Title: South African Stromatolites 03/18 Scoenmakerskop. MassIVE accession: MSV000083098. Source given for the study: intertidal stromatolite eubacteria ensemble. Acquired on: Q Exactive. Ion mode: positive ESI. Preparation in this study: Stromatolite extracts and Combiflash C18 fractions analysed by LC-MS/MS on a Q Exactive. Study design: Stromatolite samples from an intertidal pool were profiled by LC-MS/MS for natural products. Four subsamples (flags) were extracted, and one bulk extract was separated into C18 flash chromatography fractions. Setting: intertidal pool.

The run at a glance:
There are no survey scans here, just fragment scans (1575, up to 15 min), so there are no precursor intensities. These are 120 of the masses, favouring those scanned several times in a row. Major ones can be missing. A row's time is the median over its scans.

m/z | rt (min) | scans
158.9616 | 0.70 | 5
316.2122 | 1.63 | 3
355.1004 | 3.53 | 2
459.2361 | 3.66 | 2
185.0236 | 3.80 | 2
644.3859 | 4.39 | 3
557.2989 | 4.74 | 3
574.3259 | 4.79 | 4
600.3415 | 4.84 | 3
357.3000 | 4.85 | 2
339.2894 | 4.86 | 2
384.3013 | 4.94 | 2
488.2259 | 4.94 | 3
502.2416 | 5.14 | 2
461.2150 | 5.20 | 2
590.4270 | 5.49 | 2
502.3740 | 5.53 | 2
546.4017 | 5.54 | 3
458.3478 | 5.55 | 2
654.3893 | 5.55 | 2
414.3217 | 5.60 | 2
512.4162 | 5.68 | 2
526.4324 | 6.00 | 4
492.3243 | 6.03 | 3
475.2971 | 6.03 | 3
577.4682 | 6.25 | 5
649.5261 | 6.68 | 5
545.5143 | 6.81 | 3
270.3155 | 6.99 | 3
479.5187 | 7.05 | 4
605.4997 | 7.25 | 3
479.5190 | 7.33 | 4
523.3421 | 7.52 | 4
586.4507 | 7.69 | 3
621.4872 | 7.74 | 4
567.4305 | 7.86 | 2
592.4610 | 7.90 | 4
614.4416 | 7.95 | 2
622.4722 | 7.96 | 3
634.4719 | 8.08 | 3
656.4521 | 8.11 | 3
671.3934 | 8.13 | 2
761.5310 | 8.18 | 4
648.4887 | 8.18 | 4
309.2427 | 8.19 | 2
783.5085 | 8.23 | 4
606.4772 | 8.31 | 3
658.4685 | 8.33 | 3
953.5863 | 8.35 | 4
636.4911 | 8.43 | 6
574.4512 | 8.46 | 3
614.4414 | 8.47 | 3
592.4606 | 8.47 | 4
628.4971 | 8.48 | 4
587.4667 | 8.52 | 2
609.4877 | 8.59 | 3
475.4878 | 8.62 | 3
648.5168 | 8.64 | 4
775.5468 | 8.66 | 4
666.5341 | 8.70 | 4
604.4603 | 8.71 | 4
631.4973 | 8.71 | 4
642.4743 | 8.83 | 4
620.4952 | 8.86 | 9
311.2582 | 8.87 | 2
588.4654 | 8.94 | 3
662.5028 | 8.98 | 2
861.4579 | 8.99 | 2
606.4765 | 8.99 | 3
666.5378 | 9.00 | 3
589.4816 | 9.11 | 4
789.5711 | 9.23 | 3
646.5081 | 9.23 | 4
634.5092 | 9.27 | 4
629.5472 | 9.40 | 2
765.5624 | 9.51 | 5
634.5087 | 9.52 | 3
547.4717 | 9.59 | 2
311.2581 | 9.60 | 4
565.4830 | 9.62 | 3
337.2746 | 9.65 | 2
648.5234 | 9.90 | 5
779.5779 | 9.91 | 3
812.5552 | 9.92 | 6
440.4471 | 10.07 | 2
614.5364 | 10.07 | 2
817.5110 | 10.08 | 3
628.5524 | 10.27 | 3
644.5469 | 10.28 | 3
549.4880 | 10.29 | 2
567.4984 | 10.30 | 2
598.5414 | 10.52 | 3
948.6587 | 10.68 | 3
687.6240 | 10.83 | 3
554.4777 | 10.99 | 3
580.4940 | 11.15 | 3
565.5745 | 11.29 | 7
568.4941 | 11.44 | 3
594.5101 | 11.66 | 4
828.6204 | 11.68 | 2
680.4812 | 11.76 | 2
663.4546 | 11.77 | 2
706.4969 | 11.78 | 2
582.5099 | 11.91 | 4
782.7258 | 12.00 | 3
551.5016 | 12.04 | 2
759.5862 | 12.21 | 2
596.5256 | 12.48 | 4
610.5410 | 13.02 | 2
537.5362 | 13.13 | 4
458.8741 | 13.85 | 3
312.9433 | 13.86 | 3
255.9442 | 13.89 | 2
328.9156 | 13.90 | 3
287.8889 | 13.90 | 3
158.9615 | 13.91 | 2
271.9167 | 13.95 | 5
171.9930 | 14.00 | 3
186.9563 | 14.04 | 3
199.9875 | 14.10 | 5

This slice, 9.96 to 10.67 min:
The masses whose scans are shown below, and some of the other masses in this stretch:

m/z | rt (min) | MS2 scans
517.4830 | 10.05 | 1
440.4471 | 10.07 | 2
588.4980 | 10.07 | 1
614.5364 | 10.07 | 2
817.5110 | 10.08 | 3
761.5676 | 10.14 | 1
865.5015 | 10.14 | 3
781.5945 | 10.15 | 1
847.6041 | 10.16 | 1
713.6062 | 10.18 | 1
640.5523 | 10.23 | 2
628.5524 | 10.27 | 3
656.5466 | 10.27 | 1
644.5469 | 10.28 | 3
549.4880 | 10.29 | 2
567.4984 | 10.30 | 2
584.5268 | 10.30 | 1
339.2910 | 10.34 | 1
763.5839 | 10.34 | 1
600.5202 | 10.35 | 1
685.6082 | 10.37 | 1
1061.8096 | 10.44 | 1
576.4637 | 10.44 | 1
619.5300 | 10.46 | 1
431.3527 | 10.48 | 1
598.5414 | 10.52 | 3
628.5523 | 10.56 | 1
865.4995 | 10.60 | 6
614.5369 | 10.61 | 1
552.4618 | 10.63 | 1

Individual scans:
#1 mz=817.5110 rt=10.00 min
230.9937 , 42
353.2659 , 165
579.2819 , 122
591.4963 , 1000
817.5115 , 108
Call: A weak lead: SQDG 32:0, C41H78O12S, [M+Na]+. Confidence 0.57.
Peaks:
m/z 817.5115 C41H78NaO12S+ (precursor)
m/z 353.2659 C19H38NaO4+
m/z 230.9937 C6H8NaO6S+

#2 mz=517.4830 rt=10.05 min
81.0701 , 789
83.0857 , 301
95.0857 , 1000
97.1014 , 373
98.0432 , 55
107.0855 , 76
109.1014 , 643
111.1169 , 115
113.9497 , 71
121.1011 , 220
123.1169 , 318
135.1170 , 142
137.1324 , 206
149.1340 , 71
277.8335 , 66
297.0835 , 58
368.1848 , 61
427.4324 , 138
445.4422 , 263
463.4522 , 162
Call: Likely formula C31H64O5 ([M+H]+, ion C31H65O5+). Confidence 0.96.
Peaks:
m/z 463.4522 C31H59O2+
m/z 445.4422 C31H57O+
m/z 137.1324 C10H17+
m/z 135.1170 C10H15+
m/z 111.1169 C8H15+
m/z 109.1014 C8H13+
m/z 107.0855 C8H11+
m/z 97.1014 C7H13+
m/z 95.0857 C7H11+
m/z 83.0857 C6H11+
m/z 81.0701 C6H9+

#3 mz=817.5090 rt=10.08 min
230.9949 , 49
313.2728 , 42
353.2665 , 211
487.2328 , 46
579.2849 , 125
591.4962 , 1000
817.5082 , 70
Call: A weak lead: SQDG 32:0, C41H78O12S, [M+Na]+. Confidence 0.56.
Peaks:
m/z 817.5082 C41H78NaO12S+ (precursor)
m/z 579.2849 C27H47O11S+
m/z 487.2328 C22H40NaO8S+
m/z 353.2665 C19H38NaO4+

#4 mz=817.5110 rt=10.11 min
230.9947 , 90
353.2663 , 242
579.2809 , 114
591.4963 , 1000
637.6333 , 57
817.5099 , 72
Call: A weak lead: SQDG 32:0, C41H78O12S, [M+Na]+. Confidence 0.56.
Peaks:
m/z 817.5099 C41H78NaO12S+ (precursor)
m/z 579.2809 C25H48NaO11S+
m/z 353.2663 C19H38NaO4+

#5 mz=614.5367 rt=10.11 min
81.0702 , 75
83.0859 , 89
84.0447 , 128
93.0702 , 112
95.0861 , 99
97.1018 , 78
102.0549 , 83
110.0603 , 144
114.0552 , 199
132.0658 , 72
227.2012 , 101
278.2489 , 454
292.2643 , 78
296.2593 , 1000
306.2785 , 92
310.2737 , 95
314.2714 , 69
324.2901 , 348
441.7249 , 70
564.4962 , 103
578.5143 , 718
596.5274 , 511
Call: A weak lead: Cer 36:1;O5, C36H71NO6, [M+H]+. Confidence 0.81.
Peaks:
m/z 596.5274 C36H70NO5+
m/z 578.5143 C36H68NO4+
m/z 324.2901 C20H38NO2+
m/z 310.2737 C19H36NO2+
m/z 306.2785 C20H36NO+
m/z 296.2593 C18H34NO2+
m/z 292.2643 C19H34NO+
m/z 278.2489 C18H32NO+
m/z 227.2012 C14H27O2+
m/z 132.0658 C5H10NO3+
m/z 114.0552 C5H8NO2+
m/z 110.0603 C6H8NO+
m/z 102.0549 C4H8NO2+
m/z 97.1018 C7H13+
m/z 95.0861 C7H11+
m/z 93.0702 C7H9+
m/z 84.0447 C4H6NO+
m/z 83.0859 C6H11+
m/z 81.0702 C6H9+

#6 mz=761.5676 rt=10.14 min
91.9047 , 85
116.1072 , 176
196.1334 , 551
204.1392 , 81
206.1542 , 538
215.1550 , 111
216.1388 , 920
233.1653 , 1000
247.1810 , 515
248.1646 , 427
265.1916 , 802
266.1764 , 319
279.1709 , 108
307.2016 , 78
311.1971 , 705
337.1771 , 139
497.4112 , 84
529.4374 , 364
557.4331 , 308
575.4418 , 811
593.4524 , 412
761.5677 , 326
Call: Fragments with one fitting formula: 116.1072 C6H14NO+. No confident formula. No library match.

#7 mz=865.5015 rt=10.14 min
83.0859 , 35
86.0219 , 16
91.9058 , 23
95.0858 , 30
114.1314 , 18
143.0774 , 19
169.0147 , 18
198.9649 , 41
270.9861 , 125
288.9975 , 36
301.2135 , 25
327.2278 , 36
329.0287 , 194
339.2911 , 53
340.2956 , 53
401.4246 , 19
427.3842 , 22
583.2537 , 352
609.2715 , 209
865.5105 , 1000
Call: Fragments with one fitting formula: 95.0858 C7H11+, 83.0859 C6H11+. No confident formula. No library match.

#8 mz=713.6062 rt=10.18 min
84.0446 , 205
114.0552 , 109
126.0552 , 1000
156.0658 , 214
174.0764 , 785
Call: Fragments with one fitting formula: 174.0764 C7H12NO4+, 156.0658 C7H10NO3+, 126.0552 C6H8NO2+, 114.0552 C5H8NO2+, 84.0446 C4H6NO+. Possible markers: 84.0446 (glutamate or glutamine fragment). Formula candidates: C41H81N2O7+, score 0.24. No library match.

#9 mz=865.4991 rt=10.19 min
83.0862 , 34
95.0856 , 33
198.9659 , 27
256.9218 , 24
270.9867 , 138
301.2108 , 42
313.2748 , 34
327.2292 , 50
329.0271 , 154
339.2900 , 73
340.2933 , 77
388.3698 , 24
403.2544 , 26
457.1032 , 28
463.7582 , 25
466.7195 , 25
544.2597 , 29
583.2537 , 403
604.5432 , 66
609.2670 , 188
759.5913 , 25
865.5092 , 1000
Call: Fragments with one fitting formula: 95.0856 C7H11+, 83.0862 C6H11+. No confident formula. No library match.

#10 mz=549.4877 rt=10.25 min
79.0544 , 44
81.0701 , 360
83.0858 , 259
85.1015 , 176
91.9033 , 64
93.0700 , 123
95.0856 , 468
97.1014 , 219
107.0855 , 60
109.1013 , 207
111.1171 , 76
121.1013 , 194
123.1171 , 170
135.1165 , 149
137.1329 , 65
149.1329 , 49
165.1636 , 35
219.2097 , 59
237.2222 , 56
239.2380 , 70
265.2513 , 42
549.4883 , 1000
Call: Ion formula C35H65O4+; adduct and structure open. Confidence 1.00. Likely class: Glycerolipids.
Peaks:
m/z 549.4883 C35H65O4+ (precursor)
m/z 239.2380 C16H31O+
m/z 237.2222 C16H29O+
m/z 165.1636 C12H21+
m/z 149.1329 C11H17+
m/z 137.1329 C10H17+
m/z 135.1165 C10H15+
m/z 111.1171 C8H15+
m/z 109.1013 C8H13+
m/z 107.0855 C8H11+
m/z 97.1014 C7H13+
m/z 95.0856 C7H11+
m/z 93.0700 C7H9+
m/z 85.1015 C6H13+
m/z 83.0858 C6H11+
m/z 81.0701 C6H9+
m/z 79.0544 C6H7+

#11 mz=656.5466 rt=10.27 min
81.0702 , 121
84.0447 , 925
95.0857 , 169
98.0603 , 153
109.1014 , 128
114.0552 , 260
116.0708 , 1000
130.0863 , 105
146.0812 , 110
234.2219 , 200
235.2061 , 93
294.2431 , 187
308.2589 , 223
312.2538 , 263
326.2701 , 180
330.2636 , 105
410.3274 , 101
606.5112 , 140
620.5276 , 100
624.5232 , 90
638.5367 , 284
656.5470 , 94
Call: Likely formula C38H73NO7 ([M+H]+, ion C38H74NO7+). Confidence 0.81.
Peaks:
m/z 656.5470 C38H74NO7+ (precursor)
m/z 638.5367 C38H72NO6+
m/z 620.5276 C38H70NO5+
m/z 606.5112 C37H68NO5+
m/z 410.3274 C24H44NO4+
m/z 330.2636 C18H36NO4+
m/z 326.2701 C19H36NO3+
m/z 312.2538 C18H34NO3+
m/z 308.2589 C19H34NO2+
m/z 294.2431 C18H32NO2+
m/z 235.2061 C16H27O+
m/z 234.2219 C16H28N+
m/z 146.0812 C6H12NO3+
m/z 130.0863 C6H12NO2+
m/z 116.0708 C5H10NO2+
m/z 114.0552 C5H8NO2+
m/z 109.1014 C8H13+
m/z 98.0603 C5H8NO+
m/z 95.0857 C7H11+
m/z 84.0447 C4H6NO+
m/z 81.0702 C6H9+

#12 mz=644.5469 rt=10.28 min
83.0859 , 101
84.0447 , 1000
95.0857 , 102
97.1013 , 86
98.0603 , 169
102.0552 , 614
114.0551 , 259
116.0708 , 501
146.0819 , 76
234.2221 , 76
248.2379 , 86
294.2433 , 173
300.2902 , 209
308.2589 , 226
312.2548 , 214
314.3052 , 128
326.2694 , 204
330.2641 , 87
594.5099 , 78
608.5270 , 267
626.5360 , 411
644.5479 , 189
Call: Likely formula C37H73NO7 ([M+H]+, ion C37H74NO7+). Confidence 0.96.
Peaks:
m/z 644.5479 C37H74NO7+ (precursor)
m/z 626.5360 C37H72NO6+
m/z 608.5270 C37H70NO5+
m/z 594.5099 C36H68NO5+
m/z 330.2641 C18H36NO4+
m/z 326.2694 C19H36NO3+
m/z 314.3052 C19H40NO2+
m/z 312.2548 C18H34NO3+
m/z 308.2589 C19H34NO2+
m/z 300.2902 C18H38NO2+
m/z 294.2433 C18H32NO2+
m/z 248.2379 C17H30N+
m/z 234.2221 C16H28N+
m/z 146.0819 C6H12NO3+
m/z 116.0708 C5H10NO2+
m/z 114.0551 C5H8NO2+
m/z 102.0552 C4H8NO2+
m/z 98.0603 C5H8NO+
m/z 97.1013 C7H13+
m/z 95.0857 C7H11+
m/z 84.0447 C4H6NO+
m/z 83.0859 C6H11+

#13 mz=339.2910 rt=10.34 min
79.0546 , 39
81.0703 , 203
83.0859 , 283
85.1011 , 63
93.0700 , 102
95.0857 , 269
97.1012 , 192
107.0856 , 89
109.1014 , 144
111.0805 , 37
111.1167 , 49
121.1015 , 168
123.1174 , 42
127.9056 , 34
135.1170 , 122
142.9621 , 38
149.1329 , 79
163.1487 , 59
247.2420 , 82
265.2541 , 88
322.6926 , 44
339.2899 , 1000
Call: Ion formula C21H39O3+; adduct and structure open. Confidence 1.00.
Peaks:
m/z 339.2899 C21H39O3+ (precursor)
m/z 247.2420 C18H31+
m/z 163.1487 C12H19+
m/z 149.1329 C11H17+
m/z 135.1170 C10H15+
m/z 111.1167 C8H15+
m/z 111.0805 C7H11O+
m/z 109.1014 C8H13+
m/z 107.0856 C8H11+
m/z 97.1012 C7H13+
m/z 95.0857 C7H11+
m/z 93.0700 C7H9+
m/z 85.1011 C6H13+
m/z 83.0859 C6H11+
m/z 81.0703 C6H9+
m/z 79.0546 C6H7+

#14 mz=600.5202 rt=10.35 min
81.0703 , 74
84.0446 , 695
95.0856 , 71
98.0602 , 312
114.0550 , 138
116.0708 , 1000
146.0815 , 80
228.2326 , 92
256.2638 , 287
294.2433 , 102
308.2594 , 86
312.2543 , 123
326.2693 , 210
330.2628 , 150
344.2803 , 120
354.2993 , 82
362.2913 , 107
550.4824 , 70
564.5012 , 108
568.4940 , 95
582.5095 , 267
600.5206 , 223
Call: Likely formula C35H69NO6 ([M+H]+, ion C35H70NO6+). Confidence 0.97.
Peaks:
m/z 600.5206 C35H70NO6+ (precursor)
m/z 582.5095 C35H68NO5+
m/z 568.4940 C34H66NO5+
m/z 564.5012 C35H66NO4+
m/z 550.4824 C34H64NO4+
m/z 362.2913 C19H40NO5+
m/z 354.2993 C21H40NO3+
m/z 344.2803 C19H38NO4+
m/z 326.2693 C19H36NO3+
m/z 312.2543 C18H34NO3+
m/z 308.2594 C19H34NO2+
m/z 294.2433 C18H32NO2+
m/z 256.2638 C16H34NO+
m/z 228.2326 C14H30NO+
m/z 146.0815 C6H12NO3+
m/z 116.0708 C5H10NO2+
m/z 114.0550 C5H8NO2+
m/z 98.0602 C5H8NO+
m/z 95.0856 C7H11+
m/z 84.0446 C4H6NO+
m/z 81.0703 C6H9+

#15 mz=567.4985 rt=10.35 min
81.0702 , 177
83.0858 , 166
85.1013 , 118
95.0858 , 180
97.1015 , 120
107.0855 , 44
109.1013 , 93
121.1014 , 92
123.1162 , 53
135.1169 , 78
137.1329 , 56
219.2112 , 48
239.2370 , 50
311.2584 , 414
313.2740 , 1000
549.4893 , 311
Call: Likely formula C35H66O5 ([M+H]+, ion C35H67O5+). Confidence 1.00. Likely class: Glycerolipids.
Peaks:
m/z 549.4893 C35H65O4+
m/z 313.2740 C19H37O3+
m/z 311.2584 C19H35O3+
m/z 239.2370 C16H31O+
m/z 219.2112 C16H27+
m/z 137.1329 C10H17+
m/z 135.1169 C10H15+
m/z 109.1013 C8H13+
m/z 107.0855 C8H11+
m/z 97.1015 C7H13+
m/z 95.0858 C7H11+
m/z 85.1013 C6H13+
m/z 83.0858 C6H11+
m/z 81.0702 C6H9+

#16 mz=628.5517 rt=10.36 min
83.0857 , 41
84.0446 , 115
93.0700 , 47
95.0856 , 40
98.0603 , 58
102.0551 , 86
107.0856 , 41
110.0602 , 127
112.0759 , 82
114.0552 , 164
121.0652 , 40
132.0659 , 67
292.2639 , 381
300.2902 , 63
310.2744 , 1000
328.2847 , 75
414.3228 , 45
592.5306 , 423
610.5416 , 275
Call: Ion formula C37H74NO6+; adduct and structure open. Confidence 0.99.
Peaks:
m/z 610.5416 C37H72NO5+
m/z 592.5306 C37H70NO4+
m/z 414.3228 C23H44NO5+
m/z 328.2847 C19H38NO3+
m/z 310.2744 C19H36NO2+
m/z 300.2902 C18H38NO2+
m/z 292.2639 C19H34NO+
m/z 132.0659 C5H10NO3+
m/z 121.0652 C8H9O+
m/z 114.0552 C5H8NO2+
m/z 112.0759 C6H10NO+
m/z 110.0602 C6H8NO+
m/z 107.0856 C8H11+
m/z 102.0551 C4H8NO2+
m/z 98.0603 C5H8NO+
m/z 95.0856 C7H11+
m/z 93.0700 C7H9+
m/z 84.0446 C4H6NO+
m/z 83.0857 C6H11+

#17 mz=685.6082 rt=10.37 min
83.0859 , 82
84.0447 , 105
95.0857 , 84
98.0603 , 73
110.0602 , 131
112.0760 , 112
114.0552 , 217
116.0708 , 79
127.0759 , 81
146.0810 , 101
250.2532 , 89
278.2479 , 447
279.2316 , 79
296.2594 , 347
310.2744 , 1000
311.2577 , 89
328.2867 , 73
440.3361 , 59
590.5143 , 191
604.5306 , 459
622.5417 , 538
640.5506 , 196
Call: Neutral losses: C2H7N to 640.5506. Fragments with one fitting formula: 146.0810 C6H12NO3+, 127.0759 C7H11O2+, 116.0708 C5H10NO2+, 114.0552 C5H8NO2+, 112.0760 C6H10NO+, 110.0602 C6H8NO+, 98.0603 C5H8NO+, 95.0857 C7H11+, 84.0447 C4H6NO+, 83.0859 C6H11+. Formula candidates: C40H81N2O6+, score 0.50. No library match.

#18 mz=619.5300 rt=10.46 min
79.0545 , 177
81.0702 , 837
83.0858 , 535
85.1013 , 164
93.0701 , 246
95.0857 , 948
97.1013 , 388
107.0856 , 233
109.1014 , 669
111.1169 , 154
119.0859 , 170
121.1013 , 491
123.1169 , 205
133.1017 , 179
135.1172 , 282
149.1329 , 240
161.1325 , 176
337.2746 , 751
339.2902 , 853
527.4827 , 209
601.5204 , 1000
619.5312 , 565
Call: Ion formula probably C39H71O5+.
Peaks:
m/z 619.5312 C39H71O5+ (precursor)
m/z 601.5204 C39H69O4+
m/z 527.4827 C36H63O2+
m/z 339.2902 C21H39O3+
m/z 337.2746 C21H37O3+
m/z 161.1325 C12H17+
m/z 149.1329 C11H17+
m/z 135.1172 C10H15+
m/z 133.1017 C10H13+
m/z 119.0859 C9H11+
m/z 111.1169 C8H15+
m/z 109.1014 C8H13+
m/z 107.0856 C8H11+
m/z 97.1013 C7H13+
m/z 95.0857 C7H11+
m/z 93.0701 C7H9+
m/z 85.1013 C6H13+
m/z 83.0858 C6H11+
m/z 81.0702 C6H9+
m/z 79.0545 C6H7+

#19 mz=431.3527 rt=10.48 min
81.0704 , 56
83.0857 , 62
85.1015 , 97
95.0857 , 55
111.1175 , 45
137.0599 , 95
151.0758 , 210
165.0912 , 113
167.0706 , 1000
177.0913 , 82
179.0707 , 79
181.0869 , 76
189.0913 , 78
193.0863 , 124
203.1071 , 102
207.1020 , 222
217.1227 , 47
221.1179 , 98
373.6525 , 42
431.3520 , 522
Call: Ion formula C28H47O3+; adduct and structure open. Confidence 0.99.
Peaks:
m/z 431.3520 C28H47O3+ (precursor)
m/z 221.1179 C13H17O3+
m/z 217.1227 C14H17O2+
m/z 207.1020 C12H15O3+
m/z 203.1071 C13H15O2+
m/z 193.0863 C11H13O3+
m/z 189.0913 C12H13O2+
m/z 181.0869 C10H13O3+
m/z 179.0707 C10H11O3+
m/z 177.0913 C11H13O2+
m/z 167.0706 C9H11O3+
m/z 165.0912 C10H13O2+
m/z 151.0758 C9H11O2+
m/z 137.0599 C8H9O2+
m/z 111.1175 C8H15+
m/z 95.0857 C7H11+
m/z 85.1015 C6H13+
m/z 83.0857 C6H11+
m/z 81.0704 C6H9+

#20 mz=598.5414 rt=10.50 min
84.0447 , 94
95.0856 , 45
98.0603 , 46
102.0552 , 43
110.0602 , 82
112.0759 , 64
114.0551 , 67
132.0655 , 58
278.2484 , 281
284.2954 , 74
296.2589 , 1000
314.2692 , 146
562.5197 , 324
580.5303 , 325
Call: A weak lead: Cer 36:1;O4, C36H71NO5, [M+H]+. Confidence 0.83.
Peaks:
m/z 580.5303 C36H70NO4+
m/z 562.5197 C36H68NO3+
m/z 314.2692 C18H36NO3+
m/z 296.2589 C18H34NO2+
m/z 284.2954 C18H38NO+
m/z 278.2484 C18H32NO+
m/z 132.0655 C5H10NO3+
m/z 114.0551 C5H8NO2+
m/z 112.0759 C6H10NO+
m/z 110.0602 C6H8NO+
m/z 102.0552 C4H8NO2+
m/z 98.0603 C5H8NO+
m/z 95.0856 C7H11+
m/z 84.0447 C4H6NO+

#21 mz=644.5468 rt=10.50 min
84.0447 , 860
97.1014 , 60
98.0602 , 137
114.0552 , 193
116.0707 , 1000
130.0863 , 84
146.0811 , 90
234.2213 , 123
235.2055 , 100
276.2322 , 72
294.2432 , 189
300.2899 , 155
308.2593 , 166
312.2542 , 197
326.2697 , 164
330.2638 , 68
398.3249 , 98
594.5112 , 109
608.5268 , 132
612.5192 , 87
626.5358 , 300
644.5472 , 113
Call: Likely formula C37H73NO7 ([M+H]+, ion C37H74NO7+). Confidence 0.97.
Peaks:
m/z 644.5472 C37H74NO7+ (precursor)
m/z 626.5358 C37H72NO6+
m/z 612.5192 C36H70NO6+
m/z 608.5268 C37H70NO5+
m/z 594.5112 C36H68NO5+
m/z 330.2638 C18H36NO4+
m/z 326.2697 C19H36NO3+
m/z 312.2542 C18H34NO3+
m/z 308.2593 C19H34NO2+
m/z 300.2899 C18H38NO2+
m/z 294.2432 C18H32NO2+
m/z 276.2322 C18H30NO+
m/z 235.2055 C16H27O+
m/z 234.2213 C16H28N+
m/z 146.0811 C6H12NO3+
m/z 130.0863 C6H12NO2+
m/z 116.0707 C5H10NO2+
m/z 114.0552 C5H8NO2+
m/z 98.0602 C5H8NO+
m/z 97.1014 C7H13+
m/z 84.0447 C4H6NO+

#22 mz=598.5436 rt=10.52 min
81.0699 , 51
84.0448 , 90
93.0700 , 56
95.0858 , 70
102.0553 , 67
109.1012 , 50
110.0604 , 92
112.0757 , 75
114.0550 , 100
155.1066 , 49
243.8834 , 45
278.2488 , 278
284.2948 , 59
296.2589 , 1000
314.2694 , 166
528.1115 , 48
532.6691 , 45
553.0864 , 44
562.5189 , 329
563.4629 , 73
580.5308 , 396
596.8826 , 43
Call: A weak lead: Cer 36:1;O4, C36H71NO5, [M+H]+. Confidence 0.82.
Peaks:
m/z 580.5308 C36H70NO4+
m/z 562.5189 C36H68NO3+
m/z 314.2694 C18H36NO3+
m/z 296.2589 C18H34NO2+
m/z 284.2948 C18H38NO+
m/z 278.2488 C18H32NO+
m/z 155.1066 C9H15O2+
m/z 114.0550 C5H8NO2+
m/z 112.0757 C6H10NO+
m/z 110.0604 C6H8NO+
m/z 109.1012 C8H13+
m/z 102.0553 C4H8NO2+
m/z 95.0858 C7H11+
m/z 93.0700 C7H9+
m/z 84.0448 C4H6NO+
m/z 81.0699 C6H9+

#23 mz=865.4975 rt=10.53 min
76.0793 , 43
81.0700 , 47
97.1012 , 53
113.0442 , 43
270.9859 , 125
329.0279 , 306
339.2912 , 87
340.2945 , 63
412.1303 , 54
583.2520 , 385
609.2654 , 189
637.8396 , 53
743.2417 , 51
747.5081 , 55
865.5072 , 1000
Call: Fragments with one fitting formula: 97.1012 C7H13+, 81.0700 C6H9+. No confident formula. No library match.

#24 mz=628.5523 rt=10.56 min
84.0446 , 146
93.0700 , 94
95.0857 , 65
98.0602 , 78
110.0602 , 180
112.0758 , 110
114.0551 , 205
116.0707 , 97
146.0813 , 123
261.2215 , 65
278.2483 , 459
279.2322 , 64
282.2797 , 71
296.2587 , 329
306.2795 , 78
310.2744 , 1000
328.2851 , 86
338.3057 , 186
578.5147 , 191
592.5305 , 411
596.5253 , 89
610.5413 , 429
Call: Likely formula C37H73NO6 ([M+H]+, ion C37H74NO6+). Confidence 0.98.
Peaks:
m/z 610.5413 C37H72NO5+
m/z 596.5253 C36H70NO5+
m/z 592.5305 C37H70NO4+
m/z 578.5147 C36H68NO4+
m/z 338.3057 C21H40NO2+
m/z 328.2851 C19H38NO3+
m/z 310.2744 C19H36NO2+
m/z 306.2795 C20H36NO+
m/z 296.2587 C18H34NO2+
m/z 282.2797 C18H36NO+
m/z 279.2322 C18H31O2+
m/z 278.2483 C18H32NO+
m/z 261.2215 C18H29O+
m/z 146.0813 C6H12NO3+
m/z 116.0707 C5H10NO2+
m/z 114.0551 C5H8NO2+
m/z 112.0758 C6H10NO+
m/z 110.0602 C6H8NO+
m/z 98.0602 C5H8NO+
m/z 95.0857 C7H11+
m/z 93.0700 C7H9+
m/z 84.0446 C4H6NO+

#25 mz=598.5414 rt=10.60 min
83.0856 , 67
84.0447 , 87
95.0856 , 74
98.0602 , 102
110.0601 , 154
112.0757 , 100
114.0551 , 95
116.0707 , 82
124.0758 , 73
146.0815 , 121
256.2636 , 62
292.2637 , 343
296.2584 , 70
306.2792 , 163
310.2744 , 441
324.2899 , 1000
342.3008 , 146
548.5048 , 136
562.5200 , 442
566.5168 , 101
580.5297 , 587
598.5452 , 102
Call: Likely formula C36H71NO5 ([M+H]+, ion C36H72NO5+). Confidence 0.99.
Peaks:
m/z 598.5452 C36H72NO5+ (precursor)
m/z 580.5297 C36H70NO4+
m/z 566.5168 C35H68NO4+
m/z 562.5200 C36H68NO3+
m/z 548.5048 C35H66NO3+
m/z 342.3008 C20H40NO3+
m/z 324.2899 C20H38NO2+
m/z 310.2744 C19H36NO2+
m/z 306.2792 C20H36NO+
m/z 296.2584 C18H34NO2+
m/z 292.2637 C19H34NO+
m/z 256.2636 C16H34NO+
m/z 146.0815 C6H12NO3+
m/z 124.0758 C7H10NO+
m/z 116.0707 C5H10NO2+
m/z 114.0551 C5H8NO2+
m/z 112.0757 C6H10NO+
m/z 110.0601 C6H8NO+
m/z 98.0602 C5H8NO+
m/z 95.0856 C7H11+
m/z 84.0447 C4H6NO+
m/z 83.0856 C6H11+

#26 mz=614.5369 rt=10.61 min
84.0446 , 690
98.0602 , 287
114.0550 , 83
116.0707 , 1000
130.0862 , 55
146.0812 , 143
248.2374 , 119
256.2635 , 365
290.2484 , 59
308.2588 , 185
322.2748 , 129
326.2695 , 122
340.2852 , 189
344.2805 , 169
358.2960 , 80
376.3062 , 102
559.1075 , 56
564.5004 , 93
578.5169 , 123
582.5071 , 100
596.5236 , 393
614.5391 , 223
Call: Likely formula C36H71NO6 ([M+H]+, ion C36H72NO6+). Confidence 0.99.
Peaks:
m/z 614.5391 C36H72NO6+ (precursor)
m/z 596.5236 C36H70NO5+
m/z 578.5169 C36H68NO4+
m/z 564.5004 C35H66NO4+
m/z 376.3062 C20H42NO5+
m/z 358.2960 C20H40NO4+
m/z 344.2805 C19H38NO4+
m/z 340.2852 C20H38NO3+
m/z 326.2695 C19H36NO3+
m/z 322.2748 C20H36NO2+
m/z 308.2588 C19H34NO2+
m/z 290.2484 C19H32NO+
m/z 256.2635 C16H34NO+
m/z 248.2374 C17H30N+
m/z 146.0812 C6H12NO3+
m/z 130.0862 C6H12NO2+
m/z 116.0707 C5H10NO2+
m/z 114.0550 C5H8NO2+
m/z 98.0602 C5H8NO+
m/z 84.0446 C4H6NO+

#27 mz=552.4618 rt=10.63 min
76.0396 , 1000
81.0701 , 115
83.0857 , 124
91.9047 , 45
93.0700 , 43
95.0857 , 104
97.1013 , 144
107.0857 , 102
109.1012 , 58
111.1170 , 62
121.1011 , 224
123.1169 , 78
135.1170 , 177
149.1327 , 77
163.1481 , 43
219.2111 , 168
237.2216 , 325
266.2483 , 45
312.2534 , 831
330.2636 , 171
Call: Likely formula C33H61NO5 ([M+H]+, ion C33H62NO5+). Confidence 0.94. Likely class: Carboxylic acids and derivatives.
Ranked candidates for C33H61NO5 [M+H]+:
CC(C)CCCCCCCC=CCCC(=O)OC(CCCCCCCCCCC(C)C)CC(=O)NCC(=O)O: 18%
2-[8-[(Z)-pentadec-9-enoyl]oxyhexadecanoylamino]acetic acid, CCCCCC=CCCCCCCCC(=O)OC(CCCCCCCC)CCCCCCC(=O)NCC(=O)O: 6%
2-[8-[(Z)-hexadec-9-enoyl]oxypentadecanoylamino]acetic acid, CCCCCCC=CCCCCCCCC(=O)OC(CCCCCCC)CCCCCCC(=O)NCC(=O)O: 3%
other: 73%
Peaks:
m/z 330.2636 C18H36NO4+
m/z 312.2534 C18H34NO3+
m/z 266.2483 C17H32NO+
m/z 237.2216 C16H29O+
m/z 219.2111 C16H27+
m/z 163.1481 C12H19+
m/z 149.1327 C11H17+
m/z 135.1170 C10H15+
m/z 111.1170 C8H15+
m/z 109.1012 C8H13+
m/z 107.0857 C8H11+
m/z 97.1013 C7H13+
m/z 95.0857 C7H11+
m/z 93.0700 C7H9+
m/z 83.0857 C6H11+
m/z 81.0701 C6H9+
m/z 76.0396 C2H6NO2+

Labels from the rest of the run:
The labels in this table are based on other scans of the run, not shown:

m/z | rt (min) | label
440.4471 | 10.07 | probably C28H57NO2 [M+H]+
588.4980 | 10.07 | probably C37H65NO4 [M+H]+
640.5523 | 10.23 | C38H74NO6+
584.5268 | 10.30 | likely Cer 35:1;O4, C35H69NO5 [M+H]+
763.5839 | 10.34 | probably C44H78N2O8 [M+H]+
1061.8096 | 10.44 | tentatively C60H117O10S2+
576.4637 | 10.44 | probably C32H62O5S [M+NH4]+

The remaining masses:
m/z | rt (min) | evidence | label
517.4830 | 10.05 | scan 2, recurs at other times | probably C31H64O5 [M+H]+ (perhaps background, or a peak's tail)
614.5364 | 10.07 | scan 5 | tentatively Cer 36:1;O5, C36H71NO6 [M+H]+
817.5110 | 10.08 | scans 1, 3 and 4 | tentatively SQDG 32:0, C41H78O12S [M+Na]+
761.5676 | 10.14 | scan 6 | unassigned
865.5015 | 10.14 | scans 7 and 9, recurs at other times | unassigned (perhaps background, or a peak's tail)
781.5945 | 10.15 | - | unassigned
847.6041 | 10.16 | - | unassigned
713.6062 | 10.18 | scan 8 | unassigned
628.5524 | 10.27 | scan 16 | C37H74NO6+
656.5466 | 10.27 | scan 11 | probably C38H73NO7 [M+H]+
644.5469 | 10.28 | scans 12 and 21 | probably C37H73NO7 [M+H]+
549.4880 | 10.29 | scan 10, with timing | probably [M+H-H2O]+ of the molecule that gives 567.4984 (C35H66O5)
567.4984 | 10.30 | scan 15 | probably C35H66O5 [M+H]+
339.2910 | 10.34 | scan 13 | C21H39O3+
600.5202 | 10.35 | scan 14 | probably C35H69NO6 [M+H]+
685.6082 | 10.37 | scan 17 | unassigned
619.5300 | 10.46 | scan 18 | tentatively C39H71O5+
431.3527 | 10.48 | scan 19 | C28H47O3+
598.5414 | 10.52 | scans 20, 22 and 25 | tentatively Cer 36:1;O4, C36H71NO5 [M+H]+
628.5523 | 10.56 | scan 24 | probably C37H73NO6 [M+H]+
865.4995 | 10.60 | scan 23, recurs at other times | unassigned (perhaps background, or a peak's tail)
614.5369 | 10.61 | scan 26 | probably C36H71NO6 [M+H]+
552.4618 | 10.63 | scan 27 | probably C33H61NO5 [M+H]+

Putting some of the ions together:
- At 10.30 min, 2 masses probably come from one molecule, C35H66O5: 567.4984 [M+H]+ and 549.4880 [M+H-H2O]+.